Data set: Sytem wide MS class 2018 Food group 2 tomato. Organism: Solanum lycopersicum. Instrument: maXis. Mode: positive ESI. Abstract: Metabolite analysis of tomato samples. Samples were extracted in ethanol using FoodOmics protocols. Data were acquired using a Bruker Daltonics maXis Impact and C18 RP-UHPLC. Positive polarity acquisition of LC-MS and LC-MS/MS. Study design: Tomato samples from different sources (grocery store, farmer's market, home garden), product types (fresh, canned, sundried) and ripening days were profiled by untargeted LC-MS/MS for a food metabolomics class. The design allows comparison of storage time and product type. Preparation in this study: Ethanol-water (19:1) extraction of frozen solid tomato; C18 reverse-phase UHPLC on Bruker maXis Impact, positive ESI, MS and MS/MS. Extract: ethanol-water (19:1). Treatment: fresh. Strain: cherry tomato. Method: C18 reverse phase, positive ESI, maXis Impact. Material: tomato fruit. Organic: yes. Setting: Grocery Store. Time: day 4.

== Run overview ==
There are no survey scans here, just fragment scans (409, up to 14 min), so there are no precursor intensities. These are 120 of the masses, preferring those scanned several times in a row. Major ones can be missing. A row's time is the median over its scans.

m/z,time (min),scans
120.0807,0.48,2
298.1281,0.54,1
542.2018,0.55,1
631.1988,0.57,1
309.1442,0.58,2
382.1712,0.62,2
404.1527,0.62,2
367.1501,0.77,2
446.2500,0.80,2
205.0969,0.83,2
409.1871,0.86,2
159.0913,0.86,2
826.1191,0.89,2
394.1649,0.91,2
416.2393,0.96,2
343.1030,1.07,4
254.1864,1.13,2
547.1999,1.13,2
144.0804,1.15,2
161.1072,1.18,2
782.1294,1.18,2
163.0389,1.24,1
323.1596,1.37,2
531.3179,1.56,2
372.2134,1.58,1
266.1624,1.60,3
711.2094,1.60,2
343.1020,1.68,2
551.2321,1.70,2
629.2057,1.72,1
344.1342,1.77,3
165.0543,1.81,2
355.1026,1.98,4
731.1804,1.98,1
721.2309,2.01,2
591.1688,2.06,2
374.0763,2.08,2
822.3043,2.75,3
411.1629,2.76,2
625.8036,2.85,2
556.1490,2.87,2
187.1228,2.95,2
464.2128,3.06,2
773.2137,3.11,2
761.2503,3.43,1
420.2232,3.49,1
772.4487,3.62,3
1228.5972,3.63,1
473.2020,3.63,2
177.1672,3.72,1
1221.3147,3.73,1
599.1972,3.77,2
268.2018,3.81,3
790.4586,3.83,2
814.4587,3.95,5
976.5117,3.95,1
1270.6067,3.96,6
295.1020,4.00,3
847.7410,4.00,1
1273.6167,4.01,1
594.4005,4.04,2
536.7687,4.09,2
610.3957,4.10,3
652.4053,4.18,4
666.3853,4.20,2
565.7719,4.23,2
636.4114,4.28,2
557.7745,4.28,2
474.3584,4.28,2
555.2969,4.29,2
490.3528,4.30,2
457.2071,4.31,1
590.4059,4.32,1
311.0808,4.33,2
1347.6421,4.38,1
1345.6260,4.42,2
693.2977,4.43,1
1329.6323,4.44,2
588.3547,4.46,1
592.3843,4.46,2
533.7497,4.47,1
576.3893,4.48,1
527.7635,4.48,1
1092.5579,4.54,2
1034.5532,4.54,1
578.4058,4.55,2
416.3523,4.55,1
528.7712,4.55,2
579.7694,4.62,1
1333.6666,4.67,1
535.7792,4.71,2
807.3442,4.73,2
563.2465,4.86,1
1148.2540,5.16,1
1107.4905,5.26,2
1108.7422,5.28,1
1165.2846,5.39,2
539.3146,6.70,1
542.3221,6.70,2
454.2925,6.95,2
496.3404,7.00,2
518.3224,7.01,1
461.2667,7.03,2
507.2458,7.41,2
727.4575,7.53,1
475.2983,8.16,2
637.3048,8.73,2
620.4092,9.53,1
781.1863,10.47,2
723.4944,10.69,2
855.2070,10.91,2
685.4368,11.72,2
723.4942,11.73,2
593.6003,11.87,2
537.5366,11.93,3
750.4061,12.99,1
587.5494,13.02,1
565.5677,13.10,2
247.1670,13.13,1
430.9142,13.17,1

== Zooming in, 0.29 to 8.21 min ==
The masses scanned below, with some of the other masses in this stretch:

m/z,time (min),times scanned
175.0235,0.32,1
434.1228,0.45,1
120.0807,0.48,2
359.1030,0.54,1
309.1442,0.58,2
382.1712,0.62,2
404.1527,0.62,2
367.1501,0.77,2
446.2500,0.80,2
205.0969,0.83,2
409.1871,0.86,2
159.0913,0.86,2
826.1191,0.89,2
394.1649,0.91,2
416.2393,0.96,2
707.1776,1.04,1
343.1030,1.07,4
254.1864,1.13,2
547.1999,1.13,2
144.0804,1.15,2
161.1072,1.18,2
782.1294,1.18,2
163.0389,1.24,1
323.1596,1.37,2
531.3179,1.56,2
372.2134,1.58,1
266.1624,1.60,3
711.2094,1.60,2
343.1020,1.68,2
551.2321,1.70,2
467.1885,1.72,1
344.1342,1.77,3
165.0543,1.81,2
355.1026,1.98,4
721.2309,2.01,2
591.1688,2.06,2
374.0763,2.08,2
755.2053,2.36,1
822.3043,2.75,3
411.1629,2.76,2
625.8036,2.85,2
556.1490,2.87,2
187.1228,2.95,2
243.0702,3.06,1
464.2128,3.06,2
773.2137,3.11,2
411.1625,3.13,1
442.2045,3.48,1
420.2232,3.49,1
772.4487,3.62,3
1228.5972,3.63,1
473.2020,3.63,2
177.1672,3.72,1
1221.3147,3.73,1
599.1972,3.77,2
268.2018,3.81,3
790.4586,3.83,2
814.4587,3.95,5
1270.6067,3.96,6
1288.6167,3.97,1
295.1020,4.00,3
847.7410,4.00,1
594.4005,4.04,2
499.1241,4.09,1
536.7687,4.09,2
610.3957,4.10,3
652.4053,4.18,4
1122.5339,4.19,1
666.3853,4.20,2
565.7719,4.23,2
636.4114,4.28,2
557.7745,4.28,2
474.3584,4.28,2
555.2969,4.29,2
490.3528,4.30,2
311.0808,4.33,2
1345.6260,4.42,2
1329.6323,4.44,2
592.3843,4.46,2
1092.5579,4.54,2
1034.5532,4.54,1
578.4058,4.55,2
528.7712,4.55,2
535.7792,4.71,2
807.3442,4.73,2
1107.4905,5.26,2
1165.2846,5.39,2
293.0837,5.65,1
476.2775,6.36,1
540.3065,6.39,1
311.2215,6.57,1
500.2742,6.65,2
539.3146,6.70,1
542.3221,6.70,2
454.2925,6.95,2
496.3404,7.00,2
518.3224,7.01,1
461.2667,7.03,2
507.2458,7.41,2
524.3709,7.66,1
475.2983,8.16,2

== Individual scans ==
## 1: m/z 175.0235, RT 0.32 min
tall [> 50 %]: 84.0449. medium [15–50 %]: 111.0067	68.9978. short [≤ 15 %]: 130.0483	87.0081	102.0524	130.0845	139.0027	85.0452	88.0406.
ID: The ion is C6H7O6+. Much of the strong signal is not assigned to this ion.

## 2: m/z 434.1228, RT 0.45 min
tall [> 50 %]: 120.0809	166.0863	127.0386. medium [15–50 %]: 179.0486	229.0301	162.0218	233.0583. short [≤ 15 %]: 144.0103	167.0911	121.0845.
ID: Low-mass fragments fit 120.0809 C8H10N+. No formula scored well. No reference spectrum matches.

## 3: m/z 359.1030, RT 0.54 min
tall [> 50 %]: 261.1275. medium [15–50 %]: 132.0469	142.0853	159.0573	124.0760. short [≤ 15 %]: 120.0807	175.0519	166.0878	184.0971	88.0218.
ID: [M+H]+ of C11H23N2O7PS, probably Phosphopantetheine, CC(C)(COP(=O)(O)O)C(O)C(=O)NCCC(=O)NCCS. Confidence 0.81.
Peak assignments: 261.1275 C11H21N2O3S+ (piece *CC(C)(C)C(O)C(=O)NCCC(=O)NCCS); 184.0971 C9H14NO3+; 175.0519 C7H12O3P+; 142.0853 C7H12NO2+; 132.0469 C5H10NOS+ (piece *CCC(=O)NCCS); 124.0760 C7H10NO+; 120.0807 C8H10N+; 88.0218 C3H6NS+
Candidates for C11H23N2O7PS [M+H]+, with the chance of each: Phosphopantetheine, CC(C)(COP(=O)(O)O)C(O)C(=O)NCCC(=O)NCCS 0.81; other 0.19

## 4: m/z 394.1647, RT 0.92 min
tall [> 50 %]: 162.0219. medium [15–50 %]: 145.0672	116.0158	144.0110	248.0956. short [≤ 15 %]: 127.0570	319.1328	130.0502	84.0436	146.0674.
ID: Likely formula C15H27N3O7S ([M+H]+, ion C15H28N3O7S+). Confidence 0.99. Class: Carboxylic acids and derivatives.
Peak assignments: 319.1328 C13H23N2O5S+; 248.0956 C10H18NO4S+; 162.0219 C5H8NO3S+; 145.0672 C7H13OS+; 144.0110 C5H6NO2S+; 130.0502 C5H8NO3+; 127.0570 C7H11S+; 116.0158 C4H6NOS+; 84.0436 C4H6NO+
Candidates for C15H27N3O7S [M+H]+, with the chance of each: NC(CCC(=O)NC(CSCCCCCO)C(=O)NCC(=O)O)C(=O)O 0.09; CC(C)(CCO)SCC(NC(=O)CCC(N)C(=O)O)C(=O)NCC(=O)O 0.09; CCCC(O)CSCC(NC(=O)CCC(N)C(=O)O)C(=O)NCC(=O)O 0.05; other 0.77

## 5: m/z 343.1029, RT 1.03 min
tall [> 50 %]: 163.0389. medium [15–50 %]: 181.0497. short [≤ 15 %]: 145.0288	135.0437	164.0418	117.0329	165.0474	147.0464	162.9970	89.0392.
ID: Tentatively Caffeic acid hexoside, O=C(C=Cc1ccc(O)c(O)c1)OC1OC(CO)C(O)C(O)C1O or a related isomer (C15H18O9, [M+H]+). Confidence 0.60.
Peak assignments: 181.0497 C9H9O4+; 163.0389 C9H7O3+; 145.0288 C9H5O2+; 135.0437 C8H7O2+

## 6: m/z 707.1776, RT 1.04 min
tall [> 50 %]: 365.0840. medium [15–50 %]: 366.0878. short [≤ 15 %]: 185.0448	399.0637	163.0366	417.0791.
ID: Tentatively Caffeic acid hexoside, O=C(C=Cc1ccc(O)c(O)c1)OC1OC(CO)C(O)C(O)C1O or a related isomer (C15H18O9, [2M+Na]+). Another ion of the same compound would help confirm this. Confidence 0.55.
Peak assignments: 365.0840 C15H18NaO9+; 185.0448 C8H9O5+; 163.0366 C7H8NaO3+

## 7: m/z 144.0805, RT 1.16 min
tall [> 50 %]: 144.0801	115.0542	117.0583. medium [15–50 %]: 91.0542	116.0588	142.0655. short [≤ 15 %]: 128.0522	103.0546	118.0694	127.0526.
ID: The ion is C10H10N+.

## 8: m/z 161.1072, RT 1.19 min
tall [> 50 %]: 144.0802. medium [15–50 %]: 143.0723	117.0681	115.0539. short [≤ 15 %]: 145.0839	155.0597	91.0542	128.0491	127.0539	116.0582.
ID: [M+H]+ of C10H12N2, probably Tryptamine, NCCc1c[nH]c2ccccc12. Confidence 0.83.
Peak assignments: 144.0802 C10H10N+; 143.0723 C10H9N+•; 115.0539 C9H7+; 91.0542 C7H7+
Candidates for C10H12N2 [M+H]+, with the chance of each: Tryptamine, NCCc1c[nH]c2ccccc12 0.83; other 0.17

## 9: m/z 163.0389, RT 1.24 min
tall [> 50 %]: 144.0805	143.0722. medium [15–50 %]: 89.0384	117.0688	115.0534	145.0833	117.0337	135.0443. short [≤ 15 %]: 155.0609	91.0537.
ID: Tentative composition C9H7O3+. Much of the strong signal is not assigned to this ion.

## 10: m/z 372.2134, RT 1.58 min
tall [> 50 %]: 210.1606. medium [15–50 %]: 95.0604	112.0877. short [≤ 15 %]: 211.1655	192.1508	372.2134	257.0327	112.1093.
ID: Likely formula C17H29N3O6 ([M+H]+, ion C17H30N3O6+). Confidence 0.80.
Peak assignments: 372.2134 precursor; 210.1606 C11H20N3O+; 192.1508 C13H20O+•; 95.0604 C5H7N2+
Candidates for C17H29N3O6 [M+H]+, with the chance of each: CCCCCC(=O)NCCc1cncn1C1OC(CO)C(O)C(O)C1O (in silico) 0.13; other 0.87

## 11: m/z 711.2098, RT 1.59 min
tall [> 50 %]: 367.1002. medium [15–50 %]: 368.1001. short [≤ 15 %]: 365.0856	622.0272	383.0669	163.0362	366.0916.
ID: Tentative composition C30H40NaO18+. Another ion of the same compound would help confirm this. Confidence 0.56.
Peak assignments: 365.0856 C17H17O9+; 163.0362 C7H8NaO3+

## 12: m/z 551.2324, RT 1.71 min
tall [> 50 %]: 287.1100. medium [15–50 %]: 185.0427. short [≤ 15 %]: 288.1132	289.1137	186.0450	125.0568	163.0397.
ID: Tentative composition C22H40NaO14+. Confidence 0.70.
Peak assignments: 287.1100 C11H20NaO7+; 185.0427 C6H10NaO5+

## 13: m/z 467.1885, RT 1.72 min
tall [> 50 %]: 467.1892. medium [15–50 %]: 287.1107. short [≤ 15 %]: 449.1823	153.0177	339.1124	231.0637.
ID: Tentative composition C21H32NaO10+. Confidence 0.77.
Peak assignments: 467.1892 precursor; 231.0637 C13H11O4+; 153.0177 C7H5O4+

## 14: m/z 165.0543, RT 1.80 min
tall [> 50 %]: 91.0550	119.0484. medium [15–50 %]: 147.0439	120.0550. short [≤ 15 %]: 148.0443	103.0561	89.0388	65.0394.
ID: Tentative composition C9H9O3+. This spectrum alone may not be enough to confirm it. Confidence 0.84.
Peak assignments: 147.0439 C9H7O2+; 119.0484 C8H7O+; 91.0550 C7H7+; 89.0388 C7H5+; 65.0394 C5H5+

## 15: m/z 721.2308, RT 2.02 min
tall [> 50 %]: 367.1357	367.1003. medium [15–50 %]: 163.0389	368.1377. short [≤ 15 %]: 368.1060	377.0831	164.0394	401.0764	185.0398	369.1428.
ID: Likely formula C32H42O17 ([M+Na]+, ion C32H42NaO17+). This scan alone may not settle the call. Confidence 0.85.
Peak assignments: 377.0831 C16H18NaO9+; 367.1357 C16H24NaO8+; 163.0389 C9H7O3+

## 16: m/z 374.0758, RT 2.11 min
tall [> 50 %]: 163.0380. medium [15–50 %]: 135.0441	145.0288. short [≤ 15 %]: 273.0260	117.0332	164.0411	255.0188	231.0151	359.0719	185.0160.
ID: No formula scored well. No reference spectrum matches.

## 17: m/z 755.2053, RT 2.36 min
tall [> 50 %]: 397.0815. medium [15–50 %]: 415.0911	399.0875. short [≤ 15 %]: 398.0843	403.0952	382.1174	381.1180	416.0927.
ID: Ranked ion formulas (unconfirmed): C33H39O20+ 0.45. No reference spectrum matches.

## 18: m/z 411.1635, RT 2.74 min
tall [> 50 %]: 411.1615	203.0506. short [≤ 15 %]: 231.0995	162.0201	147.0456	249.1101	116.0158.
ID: Tentative composition C18H28NaO9+. This scan alone may not settle the call.

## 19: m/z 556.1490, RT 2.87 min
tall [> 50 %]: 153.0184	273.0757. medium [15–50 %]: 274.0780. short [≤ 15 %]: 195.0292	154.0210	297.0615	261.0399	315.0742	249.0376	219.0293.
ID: Tentative composition C24H30NO12S+. Confidence 0.69.
Peak assignments: 315.0742 C10H19O9S+; 297.0615 C13H13O8+; 273.0757 C15H13O5+; 261.0399 C13H9O6+; 249.0376 C16H9OS+; 219.0293 C11H7O5+; 195.0292 C9H7O5+; 153.0184 C7H5O4+

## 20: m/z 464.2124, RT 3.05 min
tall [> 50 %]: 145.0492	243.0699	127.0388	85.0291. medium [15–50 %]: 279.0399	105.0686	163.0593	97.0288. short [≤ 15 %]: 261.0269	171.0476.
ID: Tentatively OCC1OC(OCC2OC(OCCc3ccccc3)C(O)C(O)C2O)C(O)C(O)C1O or a related isomer (C20H30O11, [M+NH4]+). Confidence 0.52.
Peak assignments: 243.0699 C7H15O9+; 163.0593 C6H11O5+; 145.0492 C6H9O4+; 127.0388 C6H7O3+; 97.0288 C5H5O2+; 85.0291 C4H5O2+
Candidates for C20H30O11 [M+NH4]+, with the chance of each: OCC1OC(OCC2OC(OCCc3ccccc3)C(O)C(O)C2O)C(O)C(O)C1O 0.26; Phenethyl sophoroside, OCC1OC(OC2C(OCCc3ccccc3)OC(CO)C(O)C2O)C(O)C(O)C1O 0.05; CC(OC1OC(COC2OC(CO)C(O)C(O)C2O)C(O)C(O)C1O)c1ccccc1 0.03; other 0.66

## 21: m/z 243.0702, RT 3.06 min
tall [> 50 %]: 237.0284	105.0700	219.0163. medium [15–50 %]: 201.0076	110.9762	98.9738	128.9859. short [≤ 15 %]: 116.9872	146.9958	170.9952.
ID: Low-mass fragments fit 105.0700 C8H9+. No formula scored well. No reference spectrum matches.

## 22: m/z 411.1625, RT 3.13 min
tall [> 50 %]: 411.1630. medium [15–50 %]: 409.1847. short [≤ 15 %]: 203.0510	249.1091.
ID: Likely formula C18H28O9 ([M+Na]+, ion C18H28NaO9+).

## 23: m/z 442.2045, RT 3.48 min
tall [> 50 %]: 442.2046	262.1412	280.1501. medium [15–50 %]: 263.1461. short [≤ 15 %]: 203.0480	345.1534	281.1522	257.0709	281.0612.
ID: Likely formula C19H33NO9 ([M+Na]+, ion C19H33NNaO9+). Confidence 0.80.
Peak assignments: 442.2046 precursor; 345.1534 C16H25O8+; 280.1501 C13H23NNaO4+; 262.1412 C13H21NNaO3+

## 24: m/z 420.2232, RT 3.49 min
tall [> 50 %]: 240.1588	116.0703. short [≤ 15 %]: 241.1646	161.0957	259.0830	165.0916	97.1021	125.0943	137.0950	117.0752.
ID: Elutes with scan 23, and the two masses fit one molecule, C19H33NO9, as [M+Na]+ there and [M+H]+ here. That would make the ion C19H34NO9+.
Peak assignments: 240.1588 C13H22NO3+; 165.0916 C10H13O2+; 161.0957 C11H13O+; 137.0950 C9H13O+; 116.0703 C5H10NO2+

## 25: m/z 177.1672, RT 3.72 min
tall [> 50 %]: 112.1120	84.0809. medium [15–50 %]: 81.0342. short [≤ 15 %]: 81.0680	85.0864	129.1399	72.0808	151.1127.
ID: No formula scored well. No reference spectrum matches.

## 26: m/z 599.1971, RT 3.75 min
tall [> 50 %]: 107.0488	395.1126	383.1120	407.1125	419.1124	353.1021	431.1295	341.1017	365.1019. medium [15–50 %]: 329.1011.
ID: [M+H]+ of C27H34O15, probably Phloretin + C-Hex, C-Hex, O=C(CCc1ccc(O)cc1)c1c(O)c(C2OC(CO)C(O)C(O)C2O)c(O)c(C2OC(CO)C(O)C(O)C2O)c1O. Confidence 0.76.
Peak assignments: 419.1124 C24H19O7+; 341.1017 C19H17O6+; 329.1011 C18H17O6+; 107.0488 C7H7O+ hydroxybenzyl
Candidates for C27H34O15 [M+H]+, with the chance of each: Phloretin + C-Hex, C-Hex, O=C(CCc1ccc(O)cc1)c1c(O)c(C2OC(CO)C(O)C(O)C2O)c(O)c(C2OC(CO)C(O)C(O)C2O)c1O 0.76; O=C(CCc1cc(C2OC(CO)C(O)C(O)C2O)c(O)c(C2OC(CO)C(O)C(O)C2O)c1)c1c(O)cc(O)cc1O 0.04; other 0.20

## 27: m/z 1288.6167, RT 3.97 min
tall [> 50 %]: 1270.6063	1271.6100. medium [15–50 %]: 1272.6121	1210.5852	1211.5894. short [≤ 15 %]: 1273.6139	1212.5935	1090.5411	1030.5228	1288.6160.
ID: Tentative composition C58H98NO30+. Another ion of the same compound would help confirm this. Confidence 0.88.
Peak assignments: 1288.6160 precursor; 1271.6100 C58H97NO29+•; 1270.6063 C58H96NO29+; 1211.5894 C53H95O30+; 1210.5852 C56H92NO27+; 1090.5411 C52H84NO23+

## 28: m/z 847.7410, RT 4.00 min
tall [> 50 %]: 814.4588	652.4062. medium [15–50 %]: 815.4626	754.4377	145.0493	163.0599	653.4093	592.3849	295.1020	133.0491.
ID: No formula scored well. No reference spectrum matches.

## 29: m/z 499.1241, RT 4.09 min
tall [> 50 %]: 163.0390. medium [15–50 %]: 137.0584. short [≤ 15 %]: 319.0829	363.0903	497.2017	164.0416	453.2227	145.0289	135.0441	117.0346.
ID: Tentatively Isochlorogenic acid A, O=C(C=Cc1ccc(O)c(O)c1)OC1CC(O)(C(=O)O)CC(OC(=O)C=Cc2ccc(O)c(O)c2)C1O or a related isomer (C25H24O12, [M+H-H2O]+). Another ion of the same compound would help confirm this. Confidence 0.50.
Peak assignments: 163.0390 C9H7O3+; 145.0289 C9H5O2+; 135.0441 C8H7O2+

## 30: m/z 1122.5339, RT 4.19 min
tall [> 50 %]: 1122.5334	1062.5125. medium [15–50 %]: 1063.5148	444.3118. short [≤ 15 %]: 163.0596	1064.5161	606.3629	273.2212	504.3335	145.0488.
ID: Tentative composition C52H84NO25+. Confidence 0.52.
Peak assignments: 1122.5334 precursor; 1063.5148 C50H81NO23+•; 1062.5125 C50H80NO23+; 504.3335 C29H46NO6+; 444.3118 C27H42NO4+; 273.2212 C19H29O+; 163.0596 C6H11O5+; 145.0488 C6H9O4+

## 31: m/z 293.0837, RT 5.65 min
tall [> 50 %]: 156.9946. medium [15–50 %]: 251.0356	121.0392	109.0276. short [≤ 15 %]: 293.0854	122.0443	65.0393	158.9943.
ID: 4-((4-Isopropoxyphenyl)sulfonyl)phenol, CC(C)Oc1ccc(S(=O)(=O)c2ccc(O)cc2)cc1; C15H16O4S, [M+H]+. No standard was run. Confidence 0.90.
Peak assignments: 293.0854 precursor; 251.0356 C12H11O4S+; 156.9946 C6H5O3S+ (piece *S(=O)(=O)c1ccc(O)cc1); 109.0276 C6H5O2+; 65.0393 C5H5+
Candidates for C15H16O4S [M+H]+, with the chance of each: 4-((4-Isopropoxyphenyl)sulfonyl)phenol, CC(C)Oc1ccc(S(=O)(=O)c2ccc(O)cc2)cc1 0.90; other 0.10

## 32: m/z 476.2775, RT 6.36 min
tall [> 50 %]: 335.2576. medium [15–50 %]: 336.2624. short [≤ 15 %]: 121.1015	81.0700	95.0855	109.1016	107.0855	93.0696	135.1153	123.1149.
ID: [M+H]+ of LPE 18:3, C23H42NO7P (rule-based lipid annotation). Double-bond position and branching are not determined.
Peak assignments: 335.2576 C21H35O3+; 121.1015 C9H13+; 109.1016 C8H13+; 107.0855 C8H11+; 95.0855 C7H11+; 93.0696 C7H9+; 81.0700 C6H9+

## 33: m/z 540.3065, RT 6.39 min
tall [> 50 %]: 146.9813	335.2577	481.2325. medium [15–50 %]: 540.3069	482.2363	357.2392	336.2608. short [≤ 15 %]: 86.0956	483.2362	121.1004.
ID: Likely formula C26H48NO7P ([M+Na]+, ion C26H48NNaO7P+). Confidence 0.98.
Peak assignments: 540.3069 precursor; 481.2325 C23H39NaO7P+; 335.2577 C21H35O3+; 146.9813 C2H5NaO4P+; 121.1004 C9H13+; 86.0956 C5H12N+

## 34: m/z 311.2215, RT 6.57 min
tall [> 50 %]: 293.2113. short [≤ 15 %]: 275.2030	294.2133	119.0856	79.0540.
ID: The ion is C18H31O4+. Confidence 0.92.
Peak assignments: 293.2113 C18H29O3+; 119.0856 C9H11+; 79.0540 C6H7+

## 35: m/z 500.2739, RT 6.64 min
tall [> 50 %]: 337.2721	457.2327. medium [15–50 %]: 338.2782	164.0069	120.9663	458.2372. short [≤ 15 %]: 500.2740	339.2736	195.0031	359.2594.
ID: [M+Na]+ of LPE 18:2, C23H44NO7P. Confidence 0.92.
Peak assignments: 500.2740 precursor; 457.2327 C21H39NaO7P+; 195.0031 C3H9NaO6P+

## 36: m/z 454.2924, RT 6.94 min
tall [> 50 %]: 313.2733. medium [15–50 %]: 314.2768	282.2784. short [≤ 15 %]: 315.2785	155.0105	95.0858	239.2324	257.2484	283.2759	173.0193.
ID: Level 3: LPE 16:0 | C21H44NO7P | [M+H]+.
Peak assignments: 313.2733 C19H37O3+; 282.2784 C18H36NO+; 155.0105 C3H8O5P+

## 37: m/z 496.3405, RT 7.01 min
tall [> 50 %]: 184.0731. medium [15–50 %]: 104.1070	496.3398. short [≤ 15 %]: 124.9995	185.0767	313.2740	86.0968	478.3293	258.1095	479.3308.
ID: Level 3: LPC 16:0 | C24H50NO7P | [M+H]+.
Peak assignments: 496.3398 precursor; 313.2740 C19H37O3+; 184.0731 C5H15NO4P+; 124.9995 C2H6O4P+; 104.1070 C5H14NO+; 86.0968 C5H12N+

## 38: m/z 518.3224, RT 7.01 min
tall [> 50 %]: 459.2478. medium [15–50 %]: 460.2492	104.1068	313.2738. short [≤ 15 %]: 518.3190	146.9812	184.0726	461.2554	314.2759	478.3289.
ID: Comes out with scan 37, and together they fit one molecule, C24H50NO7P, as [M+H]+ there and [M+Na]+ here. [M+Na]+ of LPC 16:0, C24H50NO7P. Confidence 0.96.
Peak assignments: 518.3190 precursor; 459.2478 C21H41NaO7P+; 313.2738 C19H37O3+; 146.9812 C2H5NaO4P+; 104.1068 C5H14NO+

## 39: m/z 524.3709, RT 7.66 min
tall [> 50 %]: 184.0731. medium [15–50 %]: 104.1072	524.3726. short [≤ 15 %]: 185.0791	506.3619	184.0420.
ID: Fragments are those of a lysophosphatidylcholine. Mass fits LPC 18:0, C26H54NO7P, as [M+H]+. Branching and the place of the chain on the backbone are not determined.
Peak assignments: 524.3726 precursor; 506.3619 C26H53NO6P+; 184.0731 C5H15NO4P+; 104.1072 C5H14NO+

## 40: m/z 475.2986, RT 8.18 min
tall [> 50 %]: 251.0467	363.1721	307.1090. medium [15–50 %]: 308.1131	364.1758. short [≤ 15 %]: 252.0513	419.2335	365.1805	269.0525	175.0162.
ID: Likely formula C28H43O4P ([M+H]+, ion C28H44O4P+). Confidence 0.90. Class: Organic phosphoric acids and derivatives.
Peak assignments: 419.2335 C24H36O4P+; 363.1721 C20H28O4P+; 307.1090 C16H20O4P+; 251.0467 C12H12O4P+

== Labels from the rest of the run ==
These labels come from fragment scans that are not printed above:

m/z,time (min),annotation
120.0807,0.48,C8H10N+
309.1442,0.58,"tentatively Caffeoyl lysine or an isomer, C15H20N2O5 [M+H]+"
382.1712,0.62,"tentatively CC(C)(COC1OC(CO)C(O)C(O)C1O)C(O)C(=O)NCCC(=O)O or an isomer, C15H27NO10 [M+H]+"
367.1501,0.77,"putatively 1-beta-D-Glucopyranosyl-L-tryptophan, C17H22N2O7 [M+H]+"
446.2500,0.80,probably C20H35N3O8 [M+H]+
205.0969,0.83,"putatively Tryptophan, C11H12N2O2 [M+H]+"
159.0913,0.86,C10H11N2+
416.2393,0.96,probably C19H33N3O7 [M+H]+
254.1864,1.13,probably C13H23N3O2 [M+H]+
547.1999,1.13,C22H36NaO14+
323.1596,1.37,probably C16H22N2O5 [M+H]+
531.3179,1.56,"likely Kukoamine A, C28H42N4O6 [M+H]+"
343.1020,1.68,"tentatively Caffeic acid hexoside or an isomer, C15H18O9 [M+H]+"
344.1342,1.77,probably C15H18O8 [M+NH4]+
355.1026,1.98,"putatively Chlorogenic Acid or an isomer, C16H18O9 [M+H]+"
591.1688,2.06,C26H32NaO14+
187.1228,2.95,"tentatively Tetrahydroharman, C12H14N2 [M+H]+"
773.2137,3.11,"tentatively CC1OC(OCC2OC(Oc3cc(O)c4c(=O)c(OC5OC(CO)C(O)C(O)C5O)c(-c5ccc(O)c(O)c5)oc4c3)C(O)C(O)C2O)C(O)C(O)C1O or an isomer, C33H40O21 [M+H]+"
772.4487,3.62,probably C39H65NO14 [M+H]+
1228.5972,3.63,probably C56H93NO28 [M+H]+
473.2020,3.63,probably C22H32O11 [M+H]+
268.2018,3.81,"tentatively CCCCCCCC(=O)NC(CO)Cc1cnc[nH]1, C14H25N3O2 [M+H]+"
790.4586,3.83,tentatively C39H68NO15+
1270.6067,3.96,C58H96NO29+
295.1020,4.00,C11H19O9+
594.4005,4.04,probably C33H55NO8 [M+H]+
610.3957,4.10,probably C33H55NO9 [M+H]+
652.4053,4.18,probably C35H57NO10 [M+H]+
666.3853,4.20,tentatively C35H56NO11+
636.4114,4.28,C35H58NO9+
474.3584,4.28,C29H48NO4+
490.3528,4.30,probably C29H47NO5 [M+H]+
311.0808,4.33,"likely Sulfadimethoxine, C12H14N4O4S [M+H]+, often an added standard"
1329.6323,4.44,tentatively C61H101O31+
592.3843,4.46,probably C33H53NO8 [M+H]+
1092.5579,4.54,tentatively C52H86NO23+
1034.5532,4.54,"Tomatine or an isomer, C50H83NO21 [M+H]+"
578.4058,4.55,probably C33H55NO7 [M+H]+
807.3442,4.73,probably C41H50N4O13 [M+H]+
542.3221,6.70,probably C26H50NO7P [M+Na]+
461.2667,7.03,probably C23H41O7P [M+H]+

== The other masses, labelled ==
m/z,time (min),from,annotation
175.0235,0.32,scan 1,probably C6H7O6+ (the spectrum may be mixed)
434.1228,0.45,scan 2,not assigned
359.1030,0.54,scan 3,"likely Phosphopantetheine, C11H23N2O7PS [M+H]+"
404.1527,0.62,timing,probably [M+Na]+ of the molecule that gives 382.1712 (C15H27NO10)
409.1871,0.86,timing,probably [2M+H]+ of the molecule that gives 205.0969 (putatively Tryptophan)
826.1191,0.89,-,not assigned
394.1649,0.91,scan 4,probably C15H27N3O7S [M+H]+
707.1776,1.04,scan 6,"tentatively Caffeic acid hexoside or an isomer, C15H18O9 [2M+Na]+"
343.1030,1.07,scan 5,"tentatively Caffeic acid hexoside or an isomer, C15H18O9 [M+H]+"
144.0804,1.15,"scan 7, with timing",probably [M+H-NH3]+ of the molecule that gives 161.1072 (likely Tryptamine)
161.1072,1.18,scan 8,"likely Tryptamine, C10H12N2 [M+H]+"
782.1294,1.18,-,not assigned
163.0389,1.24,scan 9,tentatively C9H7O3+ (the spectrum may be mixed)
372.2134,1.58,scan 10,probably C17H29N3O6 [M+H]+
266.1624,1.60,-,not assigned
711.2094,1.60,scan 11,tentatively C30H40NaO18+
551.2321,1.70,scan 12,tentatively C22H40NaO14+
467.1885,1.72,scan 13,tentatively C21H32NaO10+
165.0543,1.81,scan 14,tentatively C9H9O3+
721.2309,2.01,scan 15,probably C32H42O17 [M+Na]+
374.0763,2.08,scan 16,not assigned
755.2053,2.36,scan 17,not assigned
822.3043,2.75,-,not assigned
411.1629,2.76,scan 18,tentatively C18H28NaO9+
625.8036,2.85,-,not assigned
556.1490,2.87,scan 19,tentatively C24H30NO12S+
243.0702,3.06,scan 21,not assigned
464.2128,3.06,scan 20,"tentatively OCC1OC(OCC2OC(OCCc3ccccc3)C(O)C(O)C2O)C(O)C(O)C1O or an isomer, C20H30O11 [M+NH4]+"
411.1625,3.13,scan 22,probably C18H28O9 [M+Na]+
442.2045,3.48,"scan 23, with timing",probably [M+Na]+ of the molecule that gives 420.2232 (C19H33NO9)
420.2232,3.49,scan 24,probably C19H33NO9 [M+H]+
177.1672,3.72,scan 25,not assigned
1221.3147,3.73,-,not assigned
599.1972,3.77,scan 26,"likely Phloretin + C-Hex, C-Hex, C27H34O15 [M+H]+"
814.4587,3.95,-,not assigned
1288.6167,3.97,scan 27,tentatively C58H98NO30+
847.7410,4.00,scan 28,not assigned
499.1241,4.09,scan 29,"tentatively Isochlorogenic acid A or an isomer, C25H24O12 [M+H-H2O]+"
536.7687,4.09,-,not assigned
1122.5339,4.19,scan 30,tentatively C52H84NO25+
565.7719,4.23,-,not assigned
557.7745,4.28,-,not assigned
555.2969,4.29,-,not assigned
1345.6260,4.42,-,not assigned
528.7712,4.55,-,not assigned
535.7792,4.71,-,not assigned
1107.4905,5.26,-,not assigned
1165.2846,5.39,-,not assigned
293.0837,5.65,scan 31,"4-((4-Isopropoxyphenyl)sulfonyl)phenol, C15H16O4S [M+H]+, usually a lab contaminant"
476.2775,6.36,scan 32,"LPE 18:3, C23H42NO7P [M+H]+"
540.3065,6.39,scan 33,probably C26H48NO7P [M+Na]+
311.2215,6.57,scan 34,C18H31O4+
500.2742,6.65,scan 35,"LPE 18:2, C23H44NO7P [M+Na]+"
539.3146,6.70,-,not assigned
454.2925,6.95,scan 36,"LPE 16:0, C21H44NO7P [M+H]+"
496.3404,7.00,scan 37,"LPC 16:0, C24H50NO7P [M+H]+"
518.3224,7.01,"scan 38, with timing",probably [M+Na]+ of the molecule that gives 496.3404 (LPC 16:0)
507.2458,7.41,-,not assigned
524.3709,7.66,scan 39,"LPC 18:0, C26H54NO7P [M+H]+"
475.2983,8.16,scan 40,probably C28H43O4P [M+H]+

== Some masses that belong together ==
- At 0.62 min, 2 masses probably come from one molecule, tentatively CC(C)(COC1OC(CO)C(O)C(O)C1O)C(O)C(=O)NCCC(=O)O or an isomer (C15H27NO10): 382.1712 [M+H]+ and 404.1527 [M+Na]+.
- At 0.83 min, 2 masses probably come from one molecule, putatively Tryptophan (C11H12N2O2): 205.0969 [M+H]+ and 409.1871 [2M+H]+.
- At 1.18 min, 2 masses probably come from one molecule, likely Tryptamine (C10H12N2): 161.1072 [M+H]+ and 144.0804 [M+H-NH3]+.
- At 3.49 min, 2 masses probably come from one molecule, C19H33NO9: 420.2232 [M+H]+ and 442.2045 [M+Na]+.
- At 7.00 min, 2 masses probably come from one molecule, LPC 16:0 (C24H50NO7P): 496.3404 [M+H]+ and 518.3224 [M+Na]+.